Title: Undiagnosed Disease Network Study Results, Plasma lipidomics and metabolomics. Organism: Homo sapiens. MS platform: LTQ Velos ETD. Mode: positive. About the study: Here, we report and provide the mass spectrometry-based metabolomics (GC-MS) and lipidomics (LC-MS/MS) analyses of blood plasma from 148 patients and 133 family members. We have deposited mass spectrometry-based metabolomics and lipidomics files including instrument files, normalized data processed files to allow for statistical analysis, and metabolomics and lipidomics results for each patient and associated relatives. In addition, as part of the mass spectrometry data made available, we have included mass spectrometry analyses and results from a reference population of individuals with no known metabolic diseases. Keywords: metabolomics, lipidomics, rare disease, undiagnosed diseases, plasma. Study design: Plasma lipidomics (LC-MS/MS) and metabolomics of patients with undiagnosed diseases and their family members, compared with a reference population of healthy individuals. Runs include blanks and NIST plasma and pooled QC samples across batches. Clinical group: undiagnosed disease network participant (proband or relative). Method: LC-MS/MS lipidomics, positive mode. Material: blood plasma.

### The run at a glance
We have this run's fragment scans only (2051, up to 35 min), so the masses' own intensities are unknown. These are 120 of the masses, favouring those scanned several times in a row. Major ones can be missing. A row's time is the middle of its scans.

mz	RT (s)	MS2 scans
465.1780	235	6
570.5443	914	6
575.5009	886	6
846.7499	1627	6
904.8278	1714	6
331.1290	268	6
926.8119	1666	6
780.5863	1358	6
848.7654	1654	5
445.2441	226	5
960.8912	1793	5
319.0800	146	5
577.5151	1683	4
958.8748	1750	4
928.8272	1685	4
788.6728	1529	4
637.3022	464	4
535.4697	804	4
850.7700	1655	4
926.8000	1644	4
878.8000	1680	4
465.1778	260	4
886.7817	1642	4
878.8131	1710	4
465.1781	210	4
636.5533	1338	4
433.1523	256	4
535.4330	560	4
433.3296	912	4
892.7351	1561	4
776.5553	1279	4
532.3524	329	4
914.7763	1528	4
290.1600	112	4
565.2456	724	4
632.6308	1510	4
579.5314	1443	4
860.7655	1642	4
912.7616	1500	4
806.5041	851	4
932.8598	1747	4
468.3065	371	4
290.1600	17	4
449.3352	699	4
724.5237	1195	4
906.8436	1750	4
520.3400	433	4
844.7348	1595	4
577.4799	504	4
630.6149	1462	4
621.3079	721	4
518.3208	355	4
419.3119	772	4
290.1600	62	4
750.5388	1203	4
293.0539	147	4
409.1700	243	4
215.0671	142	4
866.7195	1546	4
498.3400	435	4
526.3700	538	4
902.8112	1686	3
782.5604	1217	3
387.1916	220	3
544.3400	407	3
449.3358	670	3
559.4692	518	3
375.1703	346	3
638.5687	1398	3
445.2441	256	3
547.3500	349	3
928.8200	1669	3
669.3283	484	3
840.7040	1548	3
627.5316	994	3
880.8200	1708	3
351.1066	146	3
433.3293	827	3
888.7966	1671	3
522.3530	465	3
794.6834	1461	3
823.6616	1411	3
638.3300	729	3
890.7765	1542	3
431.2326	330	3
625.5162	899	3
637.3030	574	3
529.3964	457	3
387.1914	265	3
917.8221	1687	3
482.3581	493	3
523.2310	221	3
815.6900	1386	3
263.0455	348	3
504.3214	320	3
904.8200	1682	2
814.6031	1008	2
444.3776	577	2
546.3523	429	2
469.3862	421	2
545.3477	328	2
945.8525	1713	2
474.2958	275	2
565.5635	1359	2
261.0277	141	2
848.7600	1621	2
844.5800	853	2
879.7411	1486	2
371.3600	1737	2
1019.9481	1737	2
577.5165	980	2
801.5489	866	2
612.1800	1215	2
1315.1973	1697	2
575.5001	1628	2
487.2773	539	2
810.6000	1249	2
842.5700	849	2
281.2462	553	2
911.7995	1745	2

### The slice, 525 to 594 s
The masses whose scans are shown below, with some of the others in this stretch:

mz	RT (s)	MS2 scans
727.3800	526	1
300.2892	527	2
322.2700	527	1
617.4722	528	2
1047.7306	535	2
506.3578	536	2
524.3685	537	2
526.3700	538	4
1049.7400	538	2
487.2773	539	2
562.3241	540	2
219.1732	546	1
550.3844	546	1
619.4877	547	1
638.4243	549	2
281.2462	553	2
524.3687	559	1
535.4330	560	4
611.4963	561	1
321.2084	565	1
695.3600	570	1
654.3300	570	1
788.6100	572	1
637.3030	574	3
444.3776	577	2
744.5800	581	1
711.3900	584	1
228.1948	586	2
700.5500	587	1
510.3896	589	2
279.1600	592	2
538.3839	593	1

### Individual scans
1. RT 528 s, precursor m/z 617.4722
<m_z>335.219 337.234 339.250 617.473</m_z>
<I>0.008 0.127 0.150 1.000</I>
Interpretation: Best ion formula, uncertain: C36H66NaO6+.
Peaks: 335.219 = C18H32NaO4+ | 337.234 = C18H34NaO4+ | 339.250 = C18H36NaO4+ | 617.473 = precursor

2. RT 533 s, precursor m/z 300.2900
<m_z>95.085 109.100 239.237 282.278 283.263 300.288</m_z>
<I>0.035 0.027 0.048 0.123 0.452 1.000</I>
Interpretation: Ion C18H38NO2+, likely [M+H]+ of C18H37NO2; structure open.
Peaks: 95.085 = C7H11+ | 109.100 = C8H13+ | 239.237 = C16H31O+ | 282.278 = C18H36NO+ | 283.263 = C18H35O2+ | 300.288 = precursor
Candidates for C18H37NO2 [M+H]+, with the chance of each: Palmitoylethanolamide, CCCCCCCCCCCCCCCC(=O)NCCO (19%) | not listed (81%)

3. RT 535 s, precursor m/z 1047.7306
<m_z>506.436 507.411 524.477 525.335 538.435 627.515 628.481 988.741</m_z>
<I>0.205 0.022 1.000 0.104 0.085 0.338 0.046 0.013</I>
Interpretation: Composition C52H109N2O14P2+; not identified further. This scan alone may not settle the call. Much of the strong signal is not assigned to this ion.

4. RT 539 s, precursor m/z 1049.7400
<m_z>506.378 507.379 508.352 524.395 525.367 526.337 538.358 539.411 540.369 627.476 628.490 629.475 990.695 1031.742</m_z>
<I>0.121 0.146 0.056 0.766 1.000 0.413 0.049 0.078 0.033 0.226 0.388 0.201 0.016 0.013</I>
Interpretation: Best ion formula, uncertain: C52H109N2O14P2+. What was isolated is the M+2 isotope of that ion.

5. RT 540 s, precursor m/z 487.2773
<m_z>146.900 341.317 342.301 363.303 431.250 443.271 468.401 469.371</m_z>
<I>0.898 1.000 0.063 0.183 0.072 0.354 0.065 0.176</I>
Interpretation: Best ion formula, uncertain: C23H45NaO7P+. This scan alone may not settle the call.

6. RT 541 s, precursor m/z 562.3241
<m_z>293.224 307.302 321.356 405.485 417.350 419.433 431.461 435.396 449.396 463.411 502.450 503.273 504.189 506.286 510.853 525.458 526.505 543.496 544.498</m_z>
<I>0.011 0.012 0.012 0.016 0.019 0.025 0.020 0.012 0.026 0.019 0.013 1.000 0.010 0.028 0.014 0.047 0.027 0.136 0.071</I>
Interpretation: Composition C26H54KNO7P+; not identified further. This scan alone may not settle the call.

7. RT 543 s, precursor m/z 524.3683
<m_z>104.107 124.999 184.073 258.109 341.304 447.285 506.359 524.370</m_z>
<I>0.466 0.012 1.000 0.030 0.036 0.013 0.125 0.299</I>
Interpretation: Fragments are those of a lysophosphatidylcholine. Mass fits LPC 18:0, C26H54NO7P, as [M+H]+.
Peaks: 104.107 = C5H14NO+ | 184.073 = C5H15NO4P+ | 506.359 = C26H53NO6P+ | 524.370 = precursor

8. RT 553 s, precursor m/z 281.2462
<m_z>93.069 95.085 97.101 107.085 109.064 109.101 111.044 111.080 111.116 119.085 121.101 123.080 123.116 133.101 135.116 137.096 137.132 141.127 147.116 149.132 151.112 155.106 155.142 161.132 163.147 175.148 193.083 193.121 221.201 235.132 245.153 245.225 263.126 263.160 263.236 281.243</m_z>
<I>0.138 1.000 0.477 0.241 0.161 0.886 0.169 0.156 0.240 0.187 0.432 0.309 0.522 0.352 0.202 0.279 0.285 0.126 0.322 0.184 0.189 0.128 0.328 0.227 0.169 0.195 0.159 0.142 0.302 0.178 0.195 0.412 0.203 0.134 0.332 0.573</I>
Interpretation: Composition C18H33O2+; not identified further.
Peaks: 93.069 = C7H9+ | 95.085 = C7H11+ | 97.101 = C7H13+ | 107.085 = C8H11+ | 109.064 = C7H9O+ | 109.101 = C8H13+ | 111.044 = C6H7O2+ | 111.080 = C7H11O+ | 111.116 = C8H15+ | 119.085 = C9H11+ | 121.101 = C9H13+ | 123.080 = C8H11O+ | 123.116 = C9H15+ | 133.101 = C10H13+ | 135.116 = C10H15+ | 137.096 = C9H13O+ | 137.132 = C10H17+ | 141.127 = C9H17O+ | 147.116 = C11H15+ | 149.132 = C11H17+ | 151.112 = C10H15O+ | 155.106 = C9H15O2+ | 155.142 = C10H19O+ | 163.147 = C12H19+ | 245.225 = C18H29+ | 263.236 = C18H31O+ | 281.243 = precursor

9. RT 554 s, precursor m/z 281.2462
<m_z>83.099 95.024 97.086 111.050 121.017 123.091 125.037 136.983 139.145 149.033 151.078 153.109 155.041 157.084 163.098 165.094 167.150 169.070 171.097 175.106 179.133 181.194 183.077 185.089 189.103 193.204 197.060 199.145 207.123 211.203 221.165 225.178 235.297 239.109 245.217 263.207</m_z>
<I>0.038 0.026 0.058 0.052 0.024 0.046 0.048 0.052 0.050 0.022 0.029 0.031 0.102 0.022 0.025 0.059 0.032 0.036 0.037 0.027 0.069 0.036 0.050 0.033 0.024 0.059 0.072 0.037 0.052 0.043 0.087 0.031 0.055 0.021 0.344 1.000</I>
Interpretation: Composition C18H33O2+; not identified further. This scan alone may not settle the call. Much of the strong signal is not assigned to this ion.

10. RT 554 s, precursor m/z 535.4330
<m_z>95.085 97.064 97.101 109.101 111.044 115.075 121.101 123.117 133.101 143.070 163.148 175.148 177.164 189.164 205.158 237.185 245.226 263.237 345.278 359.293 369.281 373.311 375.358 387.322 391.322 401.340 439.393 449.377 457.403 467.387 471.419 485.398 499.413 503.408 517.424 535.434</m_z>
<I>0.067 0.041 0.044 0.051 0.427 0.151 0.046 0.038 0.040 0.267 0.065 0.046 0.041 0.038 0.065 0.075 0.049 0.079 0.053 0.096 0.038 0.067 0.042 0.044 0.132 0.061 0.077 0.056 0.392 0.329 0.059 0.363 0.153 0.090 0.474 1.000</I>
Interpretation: Best ion formula, uncertain: C33H59O5+.
Peaks: 95.085 = C7H11+ | 97.064 = C6H9O+ | 97.101 = C7H13+ | 109.101 = C8H13+ | 111.044 = C6H7O2+ | 115.075 = C6H11O2+ | 121.101 = C9H13+ | 123.117 = C9H15+ | 133.101 = C10H13+ | 143.070 = C7H11O3+ | 163.148 = C12H19+ | 175.148 = C13H19+ | 177.164 = C13H21+ | 189.164 = C14H21+ | 205.158 = C14H21O+ | 237.185 = C15H25O2+ | 245.226 = C18H29+ | 263.237 = C18H31O+ | 345.278 = C23H37O2+ | 359.293 = C24H39O2+ | 401.340 = C27H45O2+ | 439.393 = C31H51O+ | 449.377 = C32H49O+ | 457.403 = C31H53O2+ | 467.387 = C32H51O2+ | 471.419 = C32H55O2+ | 485.398 = C32H53O3+ | 499.413 = C33H55O3+ | 503.408 = C32H55O4+ | 517.424 = C33H57O4+ | 535.434 = precursor

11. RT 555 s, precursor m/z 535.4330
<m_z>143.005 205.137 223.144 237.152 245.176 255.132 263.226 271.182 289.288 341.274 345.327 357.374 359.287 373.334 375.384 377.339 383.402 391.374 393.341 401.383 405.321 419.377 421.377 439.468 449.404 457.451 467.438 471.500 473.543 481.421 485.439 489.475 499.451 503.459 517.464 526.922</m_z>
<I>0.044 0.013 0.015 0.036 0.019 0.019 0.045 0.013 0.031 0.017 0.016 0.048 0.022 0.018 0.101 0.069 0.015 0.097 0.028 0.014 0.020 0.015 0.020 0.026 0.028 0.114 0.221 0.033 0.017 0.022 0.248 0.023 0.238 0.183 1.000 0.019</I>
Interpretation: Best ion formula, uncertain: C33H59O5+. This scan alone may not settle the call. Much of the strong signal is not assigned to this ion.

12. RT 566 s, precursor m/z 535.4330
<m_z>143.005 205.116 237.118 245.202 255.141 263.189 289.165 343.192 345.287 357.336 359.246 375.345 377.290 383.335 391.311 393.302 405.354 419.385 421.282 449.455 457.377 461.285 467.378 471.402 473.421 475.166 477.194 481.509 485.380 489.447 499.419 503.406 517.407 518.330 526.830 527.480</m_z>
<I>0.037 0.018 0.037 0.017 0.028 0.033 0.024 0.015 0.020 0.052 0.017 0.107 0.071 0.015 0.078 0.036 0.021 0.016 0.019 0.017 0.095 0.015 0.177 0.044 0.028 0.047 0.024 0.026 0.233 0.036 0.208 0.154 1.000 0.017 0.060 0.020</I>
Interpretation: Best ion formula, uncertain: C33H59O5+. Much of the strong signal is not assigned to this ion.

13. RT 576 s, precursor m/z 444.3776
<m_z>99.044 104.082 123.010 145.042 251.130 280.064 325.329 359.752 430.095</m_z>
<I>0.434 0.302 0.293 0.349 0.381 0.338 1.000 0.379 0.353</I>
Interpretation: Best ion formula, uncertain: C24H50N3O4+. This scan alone may not settle the call.

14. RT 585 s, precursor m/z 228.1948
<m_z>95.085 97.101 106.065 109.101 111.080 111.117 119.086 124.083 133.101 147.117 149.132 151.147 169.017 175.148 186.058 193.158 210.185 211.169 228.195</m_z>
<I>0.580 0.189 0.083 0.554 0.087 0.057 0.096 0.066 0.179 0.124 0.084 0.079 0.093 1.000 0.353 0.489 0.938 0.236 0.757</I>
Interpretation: [M+H]+ of C13H25NO2; a weak lead is 13-aminotridec-8-enoic acid, NCCCCC=CCCCCCCC(=O)O or something close to it.
Peaks: 95.085 = C7H11+ | 97.101 = C7H13+ | 106.065 = C7H8N+ | 109.101 = C8H13+ | 111.080 = C7H11O+ | 111.117 = C8H15+ | 119.086 = C9H11+ | 133.101 = C10H13+ | 147.117 = C11H15+ | 149.132 = C11H17+ | 151.147 = C11H19+ | 175.148 = C13H19+ | 193.158 = C13H21O+ | 210.185 = C13H24NO+ | 211.169 = C13H23O2+ | 228.195 = precursor

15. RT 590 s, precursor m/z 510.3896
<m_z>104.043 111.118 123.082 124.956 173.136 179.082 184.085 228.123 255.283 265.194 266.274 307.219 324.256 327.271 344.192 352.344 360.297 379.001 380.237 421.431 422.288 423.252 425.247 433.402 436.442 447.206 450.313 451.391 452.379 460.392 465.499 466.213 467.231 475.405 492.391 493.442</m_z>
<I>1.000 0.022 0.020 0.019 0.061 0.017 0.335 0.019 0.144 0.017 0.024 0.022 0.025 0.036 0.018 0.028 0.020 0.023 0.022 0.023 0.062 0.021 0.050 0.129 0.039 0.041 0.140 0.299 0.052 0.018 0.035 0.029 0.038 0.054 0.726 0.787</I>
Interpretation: Best ion formula, uncertain: C26H57NO6P+. Much of the strong signal is not assigned to this ion.

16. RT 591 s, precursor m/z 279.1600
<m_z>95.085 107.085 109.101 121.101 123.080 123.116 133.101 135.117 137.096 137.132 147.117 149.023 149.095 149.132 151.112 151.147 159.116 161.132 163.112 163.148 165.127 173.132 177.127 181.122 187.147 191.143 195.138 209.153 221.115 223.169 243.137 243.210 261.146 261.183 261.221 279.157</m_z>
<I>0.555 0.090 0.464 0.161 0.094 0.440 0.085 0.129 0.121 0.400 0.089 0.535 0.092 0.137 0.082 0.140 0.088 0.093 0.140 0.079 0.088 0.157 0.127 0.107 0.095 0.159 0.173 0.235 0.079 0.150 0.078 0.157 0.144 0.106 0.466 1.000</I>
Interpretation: By mass alone: 173.132 C13H17+, 165.127 C11H17O+, 163.112 C11H15O+, 161.132 C12H17+, 159.116 C12H15+, 151.147 C11H19+, 151.112 C10H15O+, 149.132 C11H17+, 149.095 C10H13O+, 147.117 C11H15+, 137.132 C10H17+, 137.096 C9H13O+, 135.117 C10H15+, 133.101 C10H13+, 123.116 C9H15+, 123.080 C8H11O+, 121.101 C9H13+, 109.101 C8H13+, 107.085 C8H11+, 95.085 C7H11+.

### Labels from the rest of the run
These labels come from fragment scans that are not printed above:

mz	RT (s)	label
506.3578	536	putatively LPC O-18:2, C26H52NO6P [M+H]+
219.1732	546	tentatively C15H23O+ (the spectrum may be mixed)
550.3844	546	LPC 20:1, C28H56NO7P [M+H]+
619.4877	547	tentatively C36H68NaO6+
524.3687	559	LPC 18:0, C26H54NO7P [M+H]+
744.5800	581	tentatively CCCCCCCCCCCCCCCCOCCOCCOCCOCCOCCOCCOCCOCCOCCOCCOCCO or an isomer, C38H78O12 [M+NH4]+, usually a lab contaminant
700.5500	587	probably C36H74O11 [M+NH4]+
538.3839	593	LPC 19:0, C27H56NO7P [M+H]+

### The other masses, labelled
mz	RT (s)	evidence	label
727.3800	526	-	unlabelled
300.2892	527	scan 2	probably C18H37NO2 [M+H]+
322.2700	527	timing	probably [M+Na]+ of the molecule that gives 300.2892 (C18H37NO2)
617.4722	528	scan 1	tentatively C36H66NaO6+
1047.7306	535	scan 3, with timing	probably [2M+H]+ of the molecule that gives 524.3685 (LPC 18:0)
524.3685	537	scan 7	LPC 18:0, C26H54NO7P [M+H]+
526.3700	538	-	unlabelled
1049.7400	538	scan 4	perhaps an isotope peak of C52H109N2O14P2+
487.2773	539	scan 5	tentatively C23H45NaO7P+
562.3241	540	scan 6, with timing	probably [M+K]+ of the molecule that gives 524.3685 (LPC 18:0)
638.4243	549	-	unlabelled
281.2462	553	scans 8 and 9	C18H33O2+
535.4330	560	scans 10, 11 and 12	tentatively C33H59O5+
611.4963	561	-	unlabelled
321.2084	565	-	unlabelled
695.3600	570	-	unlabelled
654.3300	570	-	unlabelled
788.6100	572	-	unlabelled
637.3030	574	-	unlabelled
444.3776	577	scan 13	tentatively C24H50N3O4+
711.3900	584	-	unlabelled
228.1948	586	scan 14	tentatively 13-aminotridec-8-enoic acid or an isomer, C13H25NO2 [M+H]+
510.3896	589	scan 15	tentatively C26H57NO6P+ (the spectrum may be mixed)
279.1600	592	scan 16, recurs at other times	unlabelled (perhaps background, or a peak's tail)

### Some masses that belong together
- At 527 s, 2 masses probably come from one molecule, C18H37NO2: 300.2892 [M+H]+ and 322.2700 [M+Na]+.
- At 537 s, 3 masses probably come from one molecule, LPC 18:0 (C26H54NO7P): 524.3685 [M+H]+, 562.3241 [M+K]+ and 1047.7306 [2M+H]+.